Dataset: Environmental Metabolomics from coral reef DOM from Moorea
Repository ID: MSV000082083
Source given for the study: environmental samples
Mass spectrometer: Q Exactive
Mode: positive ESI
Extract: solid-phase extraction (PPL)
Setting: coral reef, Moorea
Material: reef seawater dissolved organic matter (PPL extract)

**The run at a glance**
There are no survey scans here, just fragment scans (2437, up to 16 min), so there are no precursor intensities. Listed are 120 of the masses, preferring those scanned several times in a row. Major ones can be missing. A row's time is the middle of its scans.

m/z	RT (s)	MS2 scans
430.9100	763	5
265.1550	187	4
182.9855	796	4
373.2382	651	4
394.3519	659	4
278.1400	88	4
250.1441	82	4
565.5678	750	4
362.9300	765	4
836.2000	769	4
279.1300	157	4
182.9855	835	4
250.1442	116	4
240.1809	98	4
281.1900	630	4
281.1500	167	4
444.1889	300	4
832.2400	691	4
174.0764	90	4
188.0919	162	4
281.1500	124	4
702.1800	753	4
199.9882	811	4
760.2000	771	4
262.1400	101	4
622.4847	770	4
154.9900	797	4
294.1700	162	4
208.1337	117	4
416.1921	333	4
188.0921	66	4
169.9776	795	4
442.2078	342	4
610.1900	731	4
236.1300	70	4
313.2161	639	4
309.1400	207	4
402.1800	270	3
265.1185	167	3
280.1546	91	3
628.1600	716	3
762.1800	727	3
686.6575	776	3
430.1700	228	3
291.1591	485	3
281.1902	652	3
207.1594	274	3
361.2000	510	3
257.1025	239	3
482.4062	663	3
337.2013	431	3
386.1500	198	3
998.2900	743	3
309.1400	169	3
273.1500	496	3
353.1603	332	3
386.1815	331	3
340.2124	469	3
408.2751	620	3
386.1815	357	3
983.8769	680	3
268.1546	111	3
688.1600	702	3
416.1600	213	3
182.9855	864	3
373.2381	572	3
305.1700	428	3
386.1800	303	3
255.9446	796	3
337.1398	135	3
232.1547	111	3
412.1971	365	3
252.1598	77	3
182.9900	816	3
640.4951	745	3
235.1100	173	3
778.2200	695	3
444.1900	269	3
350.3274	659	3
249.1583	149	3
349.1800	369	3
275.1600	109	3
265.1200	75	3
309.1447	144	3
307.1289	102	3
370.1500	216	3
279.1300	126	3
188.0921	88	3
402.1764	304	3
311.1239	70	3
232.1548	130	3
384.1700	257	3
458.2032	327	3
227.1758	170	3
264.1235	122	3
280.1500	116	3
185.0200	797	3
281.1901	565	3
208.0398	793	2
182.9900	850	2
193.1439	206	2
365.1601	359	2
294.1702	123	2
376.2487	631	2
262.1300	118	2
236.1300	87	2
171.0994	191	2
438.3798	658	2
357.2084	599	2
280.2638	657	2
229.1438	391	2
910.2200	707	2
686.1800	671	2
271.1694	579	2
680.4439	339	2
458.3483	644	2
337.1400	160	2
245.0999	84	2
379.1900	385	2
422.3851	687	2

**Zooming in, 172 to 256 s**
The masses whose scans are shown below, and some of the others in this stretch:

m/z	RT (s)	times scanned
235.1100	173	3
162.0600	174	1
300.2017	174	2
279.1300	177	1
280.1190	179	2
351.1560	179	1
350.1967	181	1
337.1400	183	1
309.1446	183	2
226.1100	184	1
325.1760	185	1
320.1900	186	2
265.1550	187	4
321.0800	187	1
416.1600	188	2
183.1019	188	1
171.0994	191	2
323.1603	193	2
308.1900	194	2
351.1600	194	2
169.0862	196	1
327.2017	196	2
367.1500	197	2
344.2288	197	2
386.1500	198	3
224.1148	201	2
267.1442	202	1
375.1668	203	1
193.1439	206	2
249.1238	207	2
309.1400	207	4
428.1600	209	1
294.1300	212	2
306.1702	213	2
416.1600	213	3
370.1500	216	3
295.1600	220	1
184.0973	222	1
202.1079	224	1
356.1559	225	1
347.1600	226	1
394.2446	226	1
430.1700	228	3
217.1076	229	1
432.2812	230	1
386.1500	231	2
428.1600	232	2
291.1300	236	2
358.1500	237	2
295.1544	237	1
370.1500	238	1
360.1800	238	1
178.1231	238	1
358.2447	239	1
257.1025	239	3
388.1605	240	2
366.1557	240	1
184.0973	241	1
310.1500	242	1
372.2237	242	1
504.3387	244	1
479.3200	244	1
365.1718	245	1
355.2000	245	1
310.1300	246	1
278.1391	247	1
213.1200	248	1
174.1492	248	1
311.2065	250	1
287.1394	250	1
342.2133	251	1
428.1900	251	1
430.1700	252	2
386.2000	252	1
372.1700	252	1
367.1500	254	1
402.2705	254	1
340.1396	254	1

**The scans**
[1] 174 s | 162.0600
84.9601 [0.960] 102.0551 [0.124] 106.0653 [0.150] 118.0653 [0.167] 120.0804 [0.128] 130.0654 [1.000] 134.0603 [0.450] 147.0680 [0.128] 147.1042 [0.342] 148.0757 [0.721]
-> Low-mass fragments fit 102.0551 C4H8NO2+. No confident formula. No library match.

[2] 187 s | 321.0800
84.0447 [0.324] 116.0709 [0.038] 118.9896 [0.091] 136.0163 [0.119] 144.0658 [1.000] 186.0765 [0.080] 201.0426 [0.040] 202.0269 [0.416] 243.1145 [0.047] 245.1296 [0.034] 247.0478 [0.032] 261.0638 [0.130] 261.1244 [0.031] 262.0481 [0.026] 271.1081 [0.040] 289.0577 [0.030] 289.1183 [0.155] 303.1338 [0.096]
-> Low-mass fragments fit 144.0658 C6H10NO3+, 84.0447 C4H6NO+. Commonly read as 84.0447 (glutamate or glutamine fragment), though other structures fit. No confident formula. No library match.

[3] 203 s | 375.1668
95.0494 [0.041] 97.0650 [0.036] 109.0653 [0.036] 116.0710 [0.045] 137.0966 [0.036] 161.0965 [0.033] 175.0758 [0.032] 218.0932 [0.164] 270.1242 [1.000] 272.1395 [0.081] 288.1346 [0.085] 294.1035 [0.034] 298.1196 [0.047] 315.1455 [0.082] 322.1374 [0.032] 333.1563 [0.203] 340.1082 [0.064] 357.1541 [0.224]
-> Mass differences fit C2H2O to 333.1563. Formula candidates: C18H23N4O5+, score 0.75. Top candidate: [M+H]+ of C18H22N4O5. Under C18H23N4O5+: fragment formulas: 333.1563 C16H21N4O4+, 315.1455 C16H19N4O3+, 298.1196 C16H16N3O3+, 288.1346 C15H18N3O3+, 272.1395 C15H18N3O2+, 270.1242 C15H16N3O2+, 218.0932 C11H12N3O2+, 116.0710 C5H10NO2+, 95.0494 C6H7O+. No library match.

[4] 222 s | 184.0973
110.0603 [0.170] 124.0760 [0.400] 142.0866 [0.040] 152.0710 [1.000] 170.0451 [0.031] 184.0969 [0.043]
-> Likely formula C9H13NO3 ([M+H]+, ion C9H14NO3+). Confidence 0.81.
Assigned peaks: 110.0603: C6H8NO+ (loss of C3H6O2) | 124.0760: C7H10NO+ (loss of C2H4O2) | 142.0866: C7H12NO2+ (loss of C2H2O) | 152.0710: C8H10NO2+ (loss of CH4O) | 184.0969: precursor

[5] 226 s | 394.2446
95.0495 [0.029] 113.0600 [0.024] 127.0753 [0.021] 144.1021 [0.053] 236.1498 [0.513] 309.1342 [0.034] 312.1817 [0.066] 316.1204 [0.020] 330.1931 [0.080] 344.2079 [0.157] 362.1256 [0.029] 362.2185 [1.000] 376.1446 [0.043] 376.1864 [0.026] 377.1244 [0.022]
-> Likely formula C18H35NO8 ([M+H]+, ion C18H36NO8+). Confidence 0.72.
Assigned peaks: 144.1021: C7H14NO2+ | 236.1498: C10H22NO5+ | 312.1817: C16H26NO5+ | 344.2079: C17H30NO6+ | 362.2185: C17H32NO7+ (loss of CH4O)

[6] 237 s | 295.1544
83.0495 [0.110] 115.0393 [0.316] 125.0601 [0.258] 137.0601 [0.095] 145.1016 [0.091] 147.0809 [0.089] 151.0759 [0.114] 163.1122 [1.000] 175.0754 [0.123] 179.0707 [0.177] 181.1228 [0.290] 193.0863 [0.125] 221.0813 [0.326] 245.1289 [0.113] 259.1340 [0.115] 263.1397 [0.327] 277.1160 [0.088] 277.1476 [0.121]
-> Mass differences fit 2 H2O to 259.1340, C5H8O4 to 163.1122. Low-mass fragments fit 163.1122 C11H15O+, 151.0759 C9H11O2+, 137.0601 C8H9O2+, 125.0601 C7H9O2+, 115.0393 C5H7O3+, 83.0495 C5H7O+. No confident formula. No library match.

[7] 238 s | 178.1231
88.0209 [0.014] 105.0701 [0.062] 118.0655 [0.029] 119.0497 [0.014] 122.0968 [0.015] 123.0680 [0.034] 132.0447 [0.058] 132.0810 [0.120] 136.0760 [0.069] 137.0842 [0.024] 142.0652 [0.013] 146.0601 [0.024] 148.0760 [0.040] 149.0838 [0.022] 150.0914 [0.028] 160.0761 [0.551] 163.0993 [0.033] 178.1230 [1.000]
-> The ion is C11H16NO+.

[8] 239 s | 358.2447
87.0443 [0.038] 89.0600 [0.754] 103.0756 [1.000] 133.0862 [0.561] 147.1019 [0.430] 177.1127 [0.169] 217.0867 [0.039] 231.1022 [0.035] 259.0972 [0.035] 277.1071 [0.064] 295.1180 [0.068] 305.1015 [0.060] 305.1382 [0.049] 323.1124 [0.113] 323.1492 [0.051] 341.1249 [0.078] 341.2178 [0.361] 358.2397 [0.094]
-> Tentatively COCCOCCOCCOCCOCCOCCOCCO or a related isomer (C15H32O8, [M+NH4]+). Confidence 0.51. Likely class: Organooxygen compounds.
Structure candidates for C15H32O8 [M+NH4]+, most likely first: 0.40 COCCOCCOCCOCCOCCOCCOCCO | 0.60 none of these
Assigned peaks: 89.0600: C4H9O2+ | 103.0756: C5H11O2+ | 133.0862: C6H13O3+ | 147.1019: C7H15O3+ | 177.1127: C8H17O4+ | 341.2178: C15H33O8+ (loss of NH3)

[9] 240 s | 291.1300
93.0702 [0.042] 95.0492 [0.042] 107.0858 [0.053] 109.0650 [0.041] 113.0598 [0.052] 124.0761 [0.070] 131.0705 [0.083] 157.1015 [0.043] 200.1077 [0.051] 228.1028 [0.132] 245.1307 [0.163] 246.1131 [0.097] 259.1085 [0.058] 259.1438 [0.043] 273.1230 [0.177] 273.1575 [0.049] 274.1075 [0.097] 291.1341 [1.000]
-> Low-mass fragments fit 131.0705 C6H11O3+, 124.0761 C7H10NO+, 113.0598 C6H9O2+, 109.0650 C7H9O+, 107.0858 C8H11+, 95.0492 C6H7O+, 93.0702 C7H9+. No confident formula. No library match.

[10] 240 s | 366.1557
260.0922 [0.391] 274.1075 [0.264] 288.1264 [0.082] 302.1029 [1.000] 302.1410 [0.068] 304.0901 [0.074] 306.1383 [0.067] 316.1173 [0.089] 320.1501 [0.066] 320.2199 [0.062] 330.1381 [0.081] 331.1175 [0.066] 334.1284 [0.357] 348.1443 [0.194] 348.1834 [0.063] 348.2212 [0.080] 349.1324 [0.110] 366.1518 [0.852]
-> Likely formula C18H23NO7 ([M+H]+, ion C18H24NO7+). Confidence 0.85.
Assigned peaks: 260.0922: C14H14NO4+ | 274.1075: C15H16NO4+ (loss of C3H8O3) | 302.1029: C16H16NO5+ | 320.1501: C17H22NO5+ (loss of CH2O2) | 331.1175: C18H19O6+ (loss of H2O + NH3) | 334.1284: C17H20NO6+ (loss of CH4O) | 348.1443: C18H22NO6+ (loss of H2O) | 366.1518: precursor

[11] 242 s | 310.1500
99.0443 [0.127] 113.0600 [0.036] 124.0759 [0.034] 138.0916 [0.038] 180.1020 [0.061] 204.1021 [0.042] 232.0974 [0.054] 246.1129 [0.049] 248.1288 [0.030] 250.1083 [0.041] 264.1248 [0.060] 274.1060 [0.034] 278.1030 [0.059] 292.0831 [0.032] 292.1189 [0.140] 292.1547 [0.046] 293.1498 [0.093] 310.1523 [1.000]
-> Low-mass fragments fit 113.0600 C6H9O2+, 99.0443 C5H7O2+. No confident formula. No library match.

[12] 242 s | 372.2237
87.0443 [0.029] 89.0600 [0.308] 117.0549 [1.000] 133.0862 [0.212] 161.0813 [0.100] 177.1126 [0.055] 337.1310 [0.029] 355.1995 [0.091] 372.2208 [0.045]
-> Likely COC(=O)COCCOCCOCCOCCOCCOCCO (C15H30O9, [M+NH4]+). Confidence 0.73. Likely class: Carboxylic acids and derivatives.
Structure candidates for C15H30O9 [M+NH4]+, most likely first: 0.73 COC(=O)COCCOCCOCCOCCOCCOCCO | 0.05 O=C(O)CCOCCOCCOCCOCCOCCOCCO | 0.22 none of these
Assigned peaks: 89.0600: C4H9O2+ (*CCOCCO) | 117.0549: C5H9O3+ | 133.0862: C6H13O3+ (*CCOCCOCCO) | 161.0813: C7H13O4+ | 177.1126: C8H17O4+ (*CCOCCOCCOCCO) | 372.2208: precursor

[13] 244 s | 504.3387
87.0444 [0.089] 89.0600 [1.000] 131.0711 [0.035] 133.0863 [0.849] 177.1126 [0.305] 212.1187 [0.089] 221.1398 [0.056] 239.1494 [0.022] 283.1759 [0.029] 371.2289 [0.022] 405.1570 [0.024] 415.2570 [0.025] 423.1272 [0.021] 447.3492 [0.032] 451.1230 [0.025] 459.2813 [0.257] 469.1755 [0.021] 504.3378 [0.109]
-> [M+NH4]+ of C22H46O11; best candidate, uncertain: CCOCCOCCOCCOCCOCCOCCOCCOCCOCCOCCO. Confidence 0.63. Likely class: Organooxygen compounds.
Structure candidates for C22H46O11 [M+NH4]+, most likely first: 0.63 CCOCCOCCOCCOCCOCCOCCOCCOCCOCCOCCO | 0.03 OCCOCCOCCOCCOCCCCOCCOCCOCCOCCOCCO | 0.34 none of these
Assigned peaks: 87.0444: C4H7O2+ | 89.0600: C4H9O2+ | 133.0863: C6H13O3+ | 177.1126: C8H17O4+ | 459.2813: C20H43O11+ (loss of C2H7N) | 504.3378: precursor

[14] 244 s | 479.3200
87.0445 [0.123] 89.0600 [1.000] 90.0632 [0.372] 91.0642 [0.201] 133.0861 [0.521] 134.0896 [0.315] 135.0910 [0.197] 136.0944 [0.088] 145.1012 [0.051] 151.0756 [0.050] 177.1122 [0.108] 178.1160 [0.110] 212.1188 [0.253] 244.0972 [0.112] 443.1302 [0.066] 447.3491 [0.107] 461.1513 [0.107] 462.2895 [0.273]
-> Low-mass fragments fit 133.0861 C6H13O3+, 89.0600 C4H9O2+, 87.0445 C4H7O2+. Commonly read as 133.0861 (polyethylene glycol unit), 89.0600 (polyethylene glycol unit), though other structures fit. No confident formula. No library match.

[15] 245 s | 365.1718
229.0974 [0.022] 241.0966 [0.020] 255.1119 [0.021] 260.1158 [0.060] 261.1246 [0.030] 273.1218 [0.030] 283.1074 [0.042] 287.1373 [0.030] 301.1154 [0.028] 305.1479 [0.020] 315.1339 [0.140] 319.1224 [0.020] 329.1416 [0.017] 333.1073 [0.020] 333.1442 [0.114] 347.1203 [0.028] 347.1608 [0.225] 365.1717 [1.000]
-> Likely formula C18H24N2O6 ([M+H]+, ion C18H25N2O6+). Confidence 0.85.
Assigned peaks: 229.0974: C13H13N2O2+ | 260.1158: C14H16N2O3+• | 261.1246: C14H17N2O3+ | 273.1218: C12H19NO6+• | 283.1074: C16H15N2O3+ | 287.1373: C13H21NO6+• | 315.1339: C17H19N2O4+ | 333.1442: C17H21N2O5+ (loss of CH4O) | 347.1608: C18H23N2O5+ (loss of H2O) | 365.1717: precursor

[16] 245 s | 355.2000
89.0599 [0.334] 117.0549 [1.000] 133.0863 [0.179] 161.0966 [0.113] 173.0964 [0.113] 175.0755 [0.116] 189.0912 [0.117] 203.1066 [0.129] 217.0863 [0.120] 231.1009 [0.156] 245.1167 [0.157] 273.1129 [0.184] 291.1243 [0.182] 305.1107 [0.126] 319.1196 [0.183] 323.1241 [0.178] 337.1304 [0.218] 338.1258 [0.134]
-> Low-mass fragments fit 133.0863 C6H13O3+, 117.0549 C5H9O3+, 89.0599 C4H9O2+. Commonly read as 133.0863 (polyethylene glycol unit), 89.0599 (polyethylene glycol unit), though other structures fit. No confident formula. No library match.

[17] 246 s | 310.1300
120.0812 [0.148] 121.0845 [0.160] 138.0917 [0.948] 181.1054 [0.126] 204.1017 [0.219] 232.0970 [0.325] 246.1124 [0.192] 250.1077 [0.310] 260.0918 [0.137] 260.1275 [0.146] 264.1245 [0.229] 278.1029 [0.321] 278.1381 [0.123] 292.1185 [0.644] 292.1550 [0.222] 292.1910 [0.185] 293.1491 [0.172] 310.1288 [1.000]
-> The ion is C15H20NO6+. Confidence 1.00.
Assigned peaks: 120.0812: C8H10N+ | 138.0917: C8H12NO+ | 204.1017: C12H14NO2+ | 232.0970: C13H14NO3+ (loss of C2H6O3) | 246.1124: C14H16NO3+ (loss of CH2O2 + H2O) | 250.1077: C13H16NO4+ (loss of C2H4O2) | 260.0918: C14H14NO4+ | 264.1245: C14H18NO4+ (loss of CH2O2) | 278.1029: C14H16NO5+ (loss of CH4O) | 292.1185: C15H18NO5+ (loss of H2O) | 310.1288: precursor

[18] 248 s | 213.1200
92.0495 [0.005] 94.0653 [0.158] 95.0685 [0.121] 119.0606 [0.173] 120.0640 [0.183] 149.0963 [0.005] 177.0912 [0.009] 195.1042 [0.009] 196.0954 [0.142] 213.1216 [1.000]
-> No confident formula. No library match.

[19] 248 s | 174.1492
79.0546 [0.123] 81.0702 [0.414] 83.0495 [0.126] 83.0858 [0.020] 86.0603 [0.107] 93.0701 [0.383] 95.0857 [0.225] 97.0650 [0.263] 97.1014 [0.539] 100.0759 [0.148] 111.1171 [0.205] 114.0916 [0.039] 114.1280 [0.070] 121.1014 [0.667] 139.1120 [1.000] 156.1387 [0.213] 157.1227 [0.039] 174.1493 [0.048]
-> The ion is C9H20NO2+. Confidence 1.00.
Assigned peaks: 79.0546: C6H7+ | 81.0702: C6H9+ | 83.0495: C5H7O+ | 86.0603: C4H8NO+ (loss of C5H12O) | 93.0701: C7H9+ | 95.0857: C7H11+ | 97.0650: C6H9O+ | 97.1014: C7H13+ (loss of C2H7NO2) | 100.0759: C5H10NO+ (loss of C4H10O) | 111.1171: C8H15+ (loss of CH5NO2) | 114.1280: C7H16N+ (loss of C2H4O2) | 121.1014: C9H13+ (loss of 2 H2O + NH3) | 139.1120: C9H15O+ (loss of H2O + NH3) | 156.1387: C9H18NO+ (loss of H2O) | 174.1493: precursor

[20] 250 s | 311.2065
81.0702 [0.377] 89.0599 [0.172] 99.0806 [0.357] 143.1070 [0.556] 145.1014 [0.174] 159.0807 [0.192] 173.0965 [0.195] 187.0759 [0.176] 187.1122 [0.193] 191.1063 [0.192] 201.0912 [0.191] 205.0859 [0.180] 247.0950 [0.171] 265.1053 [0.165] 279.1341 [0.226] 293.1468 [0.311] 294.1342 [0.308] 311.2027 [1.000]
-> Low-mass fragments fit 99.0806 C6H11O+, 89.0599 C4H9O2+, 81.0702 C6H9+. Commonly read as 89.0599 (polyethylene glycol unit), though other structures fit. No confident formula. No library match.

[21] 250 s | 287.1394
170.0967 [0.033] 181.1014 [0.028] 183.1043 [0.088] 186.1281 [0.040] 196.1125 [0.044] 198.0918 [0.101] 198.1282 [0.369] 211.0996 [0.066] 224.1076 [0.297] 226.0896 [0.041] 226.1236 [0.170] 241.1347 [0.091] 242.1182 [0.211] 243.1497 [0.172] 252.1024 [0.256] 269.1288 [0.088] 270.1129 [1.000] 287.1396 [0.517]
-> Likely formula C16H18N2O3 ([M+H]+, ion C16H19N2O3+). Confidence 0.91.
Assigned peaks: 186.1281: C13H16N+ | 196.1125: C14H14N+ (loss of C2H5NO3) | 198.0918: C13H12NO+ (loss of C3H7NO2) | 198.1282: C14H16N+ (loss of C2H3NO3) | 224.1076: C15H14NO+ (loss of CH5NO2) | 226.1236: C15H16NO+ (loss of CH3NO2) | 241.1347: C15H17N2O+ (loss of CH2O2) | 242.1182: C15H16NO2+ (loss of CH3NO) | 243.1497: C15H19N2O+ (loss of CO2) | 252.1024: C16H14NO2+ (loss of H2O + NH3) | 269.1288: C16H17N2O2+ (loss of H2O) | 270.1129: C16H16NO3+ (loss of NH3) | 287.1396: precursor

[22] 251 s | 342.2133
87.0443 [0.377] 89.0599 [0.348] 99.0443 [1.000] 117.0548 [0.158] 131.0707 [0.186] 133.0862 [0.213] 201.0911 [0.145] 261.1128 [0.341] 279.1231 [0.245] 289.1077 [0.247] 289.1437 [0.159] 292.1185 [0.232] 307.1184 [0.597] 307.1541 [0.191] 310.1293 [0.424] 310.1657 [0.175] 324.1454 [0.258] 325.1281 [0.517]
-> Low-mass fragments fit 133.0862 C6H13O3+, 131.0707 C6H11O3+, 117.0548 C5H9O3+, 99.0443 C5H7O2+, 89.0599 C4H9O2+, 87.0443 C4H7O2+. Commonly read as 133.0862 (polyethylene glycol unit), 89.0599 (polyethylene glycol unit), though other structures fit. No confident formula. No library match.

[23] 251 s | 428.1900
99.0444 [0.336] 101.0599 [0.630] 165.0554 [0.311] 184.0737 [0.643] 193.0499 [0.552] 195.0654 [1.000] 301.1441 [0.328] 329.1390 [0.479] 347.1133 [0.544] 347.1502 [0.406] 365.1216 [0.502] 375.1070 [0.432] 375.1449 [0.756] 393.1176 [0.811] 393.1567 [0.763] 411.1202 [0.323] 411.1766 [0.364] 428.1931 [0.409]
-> Low-mass fragments fit 101.0599 C5H9O2+, 99.0444 C5H7O2+. No confident formula. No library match.

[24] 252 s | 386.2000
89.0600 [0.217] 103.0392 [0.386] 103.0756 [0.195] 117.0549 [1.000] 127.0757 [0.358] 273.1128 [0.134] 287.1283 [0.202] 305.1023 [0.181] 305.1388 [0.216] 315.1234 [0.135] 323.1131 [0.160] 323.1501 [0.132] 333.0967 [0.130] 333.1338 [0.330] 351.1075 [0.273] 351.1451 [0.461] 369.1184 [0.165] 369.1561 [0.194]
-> Low-mass fragments fit 127.0757 C7H11O2+, 117.0549 C5H9O3+, 103.0756 C5H11O2+, 103.0392 C4H7O3+, 89.0600 C4H9O2+. Commonly read as 89.0600 (polyethylene glycol unit), though other structures fit. No confident formula. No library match.

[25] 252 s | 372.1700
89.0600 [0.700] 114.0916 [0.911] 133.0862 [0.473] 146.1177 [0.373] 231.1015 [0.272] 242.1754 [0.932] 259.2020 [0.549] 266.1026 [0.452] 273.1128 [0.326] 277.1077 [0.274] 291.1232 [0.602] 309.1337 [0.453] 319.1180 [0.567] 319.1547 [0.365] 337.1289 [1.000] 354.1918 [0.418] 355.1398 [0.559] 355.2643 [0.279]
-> Reads as calcium adduct ion (CaC16H30NO6+). A better scan would help confirm this. Confidence 0.78.

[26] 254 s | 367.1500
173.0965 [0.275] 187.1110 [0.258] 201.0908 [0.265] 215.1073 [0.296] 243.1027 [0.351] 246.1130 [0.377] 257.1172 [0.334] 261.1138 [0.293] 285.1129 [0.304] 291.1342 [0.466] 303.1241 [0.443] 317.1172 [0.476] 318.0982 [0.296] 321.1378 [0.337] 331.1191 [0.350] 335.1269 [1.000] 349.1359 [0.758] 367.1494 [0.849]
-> Likely formula C17H22N2O7 ([M+H]+, ion C17H23N2O7+). A better scan would help confirm this. Confidence 0.73.
Assigned peaks: 173.0965: C12H13O+ | 201.0908: C13H13O2+ | 215.1073: C14H15O2+ | 243.1027: C15H15O3+ | 246.1130: C14H16NO3+ | 257.1172: C16H17O3+ | 291.1342: C15H19N2O4+ (loss of C2H4O3) | 318.0982: C16H16NO6+ | 367.1494: precursor

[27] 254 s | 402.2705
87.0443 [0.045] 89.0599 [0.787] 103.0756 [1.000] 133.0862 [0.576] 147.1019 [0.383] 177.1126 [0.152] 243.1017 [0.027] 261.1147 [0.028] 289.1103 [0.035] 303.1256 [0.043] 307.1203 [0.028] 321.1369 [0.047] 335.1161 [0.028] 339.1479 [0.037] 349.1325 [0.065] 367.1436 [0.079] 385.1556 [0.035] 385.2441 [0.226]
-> Tentatively COCCOCCOCCOCCOCCOCCOCCOCCO or a related isomer (C17H36O9, [M+NH4]+). Confidence 0.52.
Structure candidates for C17H36O9 [M+NH4]+, most likely first: 0.35 COCCOCCOCCOCCOCCOCCOCCOCCO | 0.65 none of these
Assigned peaks: 87.0443: C4H7O2+ | 89.0599: C4H9O2+ | 103.0756: C5H11O2+ | 133.0862: C6H13O3+ | 147.1019: C7H15O3+ | 177.1126: C8H17O4+ | 385.2441: C17H37O9+ (loss of NH3)

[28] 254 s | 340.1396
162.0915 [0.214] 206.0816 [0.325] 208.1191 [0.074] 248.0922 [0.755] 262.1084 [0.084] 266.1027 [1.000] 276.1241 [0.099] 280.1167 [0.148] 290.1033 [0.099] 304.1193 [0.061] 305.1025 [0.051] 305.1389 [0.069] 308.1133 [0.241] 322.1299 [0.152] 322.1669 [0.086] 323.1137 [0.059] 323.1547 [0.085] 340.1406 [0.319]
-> Likely formula C16H21NO7 ([M+H]+, ion C16H22NO7+). Confidence 0.78.
Assigned peaks: 162.0915: C10H12NO+ | 206.0816: C11H12NO3+ | 208.1191: C8H18NO5+ | 248.0922: C13H14NO4+ (loss of C3H8O3) | 262.1084: C14H16NO4+ (loss of C2H6O3) | 266.1027: C13H16NO5+ (loss of C3H6O2) | 276.1241: C15H18NO4+ (loss of CH2O2 + H2O) | 290.1033: C15H16NO5+ | 304.1193: C16H18NO5+ (loss of 2 H2O) | 305.1025: C16H17O6+ (loss of H2O + NH3) | 308.1133: C15H18NO6+ (loss of CH4O) | 322.1299: C16H20NO6+ (loss of H2O) | 323.1137: C16H19O7+ (loss of NH3) | 340.1406: precursor

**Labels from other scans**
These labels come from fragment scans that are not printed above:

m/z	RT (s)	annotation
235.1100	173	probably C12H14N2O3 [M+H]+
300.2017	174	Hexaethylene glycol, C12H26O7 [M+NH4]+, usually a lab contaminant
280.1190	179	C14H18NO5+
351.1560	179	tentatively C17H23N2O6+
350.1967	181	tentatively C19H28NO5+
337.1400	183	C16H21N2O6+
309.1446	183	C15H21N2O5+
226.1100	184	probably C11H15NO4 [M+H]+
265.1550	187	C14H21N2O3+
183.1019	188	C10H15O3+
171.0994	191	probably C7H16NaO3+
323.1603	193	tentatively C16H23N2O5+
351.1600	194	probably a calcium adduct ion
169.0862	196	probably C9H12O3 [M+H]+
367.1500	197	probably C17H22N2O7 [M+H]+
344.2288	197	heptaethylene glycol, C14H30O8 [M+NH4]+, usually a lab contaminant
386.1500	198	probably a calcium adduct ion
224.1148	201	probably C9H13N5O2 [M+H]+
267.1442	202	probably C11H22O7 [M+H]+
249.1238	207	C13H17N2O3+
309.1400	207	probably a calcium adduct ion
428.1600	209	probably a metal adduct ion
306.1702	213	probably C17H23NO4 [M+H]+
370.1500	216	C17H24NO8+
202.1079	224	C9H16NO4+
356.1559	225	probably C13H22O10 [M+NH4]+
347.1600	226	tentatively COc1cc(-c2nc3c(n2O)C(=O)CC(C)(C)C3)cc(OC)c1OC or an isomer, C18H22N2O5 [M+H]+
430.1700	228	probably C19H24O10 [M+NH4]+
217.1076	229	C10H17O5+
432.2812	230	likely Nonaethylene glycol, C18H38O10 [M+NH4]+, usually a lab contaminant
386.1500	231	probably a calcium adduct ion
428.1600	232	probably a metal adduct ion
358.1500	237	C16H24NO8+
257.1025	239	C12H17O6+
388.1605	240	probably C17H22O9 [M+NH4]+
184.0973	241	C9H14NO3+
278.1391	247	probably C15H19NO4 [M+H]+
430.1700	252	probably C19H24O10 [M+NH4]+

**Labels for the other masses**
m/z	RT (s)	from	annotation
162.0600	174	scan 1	unassigned
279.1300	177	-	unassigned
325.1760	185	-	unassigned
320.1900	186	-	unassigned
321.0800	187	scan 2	unassigned
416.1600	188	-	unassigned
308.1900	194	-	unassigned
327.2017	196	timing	probably [M+H]+ of the molecule that gives 344.2288 (heptaethylene glycol), usually a lab contaminant
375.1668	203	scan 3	unassigned
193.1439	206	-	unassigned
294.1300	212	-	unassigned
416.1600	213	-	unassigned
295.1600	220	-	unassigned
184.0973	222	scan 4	probably C9H13NO3 [M+H]+
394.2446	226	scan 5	probably C18H35NO8 [M+H]+
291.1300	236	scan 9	unassigned
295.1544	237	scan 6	unassigned
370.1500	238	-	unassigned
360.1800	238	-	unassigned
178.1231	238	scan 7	probably C11H16NO+
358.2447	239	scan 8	tentatively COCCOCCOCCOCCOCCOCCOCCO or an isomer, C15H32O8 [M+NH4]+, usually a lab contaminant
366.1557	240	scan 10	probably C18H23NO7 [M+H]+
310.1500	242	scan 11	unassigned
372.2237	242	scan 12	likely COC(=O)COCCOCCOCCOCCOCCOCCO, C15H30O9 [M+NH4]+, usually a lab contaminant
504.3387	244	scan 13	tentatively CCOCCOCCOCCOCCOCCOCCOCCOCCOCCOCCO, C22H46O11 [M+NH4]+, usually a lab contaminant
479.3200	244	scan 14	unassigned
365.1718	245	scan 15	probably C18H24N2O6 [M+H]+
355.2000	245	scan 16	unassigned
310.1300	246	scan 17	C15H20NO6+
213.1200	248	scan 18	unassigned
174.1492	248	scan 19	C9H20NO2+
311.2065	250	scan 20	unassigned
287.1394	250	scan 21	probably C16H18N2O3 [M+H]+
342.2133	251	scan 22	unassigned
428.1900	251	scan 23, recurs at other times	unassigned (perhaps background, or a peak's tail)
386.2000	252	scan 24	unassigned
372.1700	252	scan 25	probably a calcium adduct ion
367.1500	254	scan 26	probably C17H22N2O7 [M+H]+
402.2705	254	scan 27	tentatively COCCOCCOCCOCCOCCOCCOCCOCCO or an isomer, C17H36O9 [M+NH4]+, usually a lab contaminant
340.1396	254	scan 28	probably C16H21NO7 [M+H]+

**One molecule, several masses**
- At 197 s, 2 masses probably come from one molecule, heptaethylene glycol (C14H30O8), usually a lab contaminant: 344.2288 [M+NH4]+ and 327.2017 [M+H]+.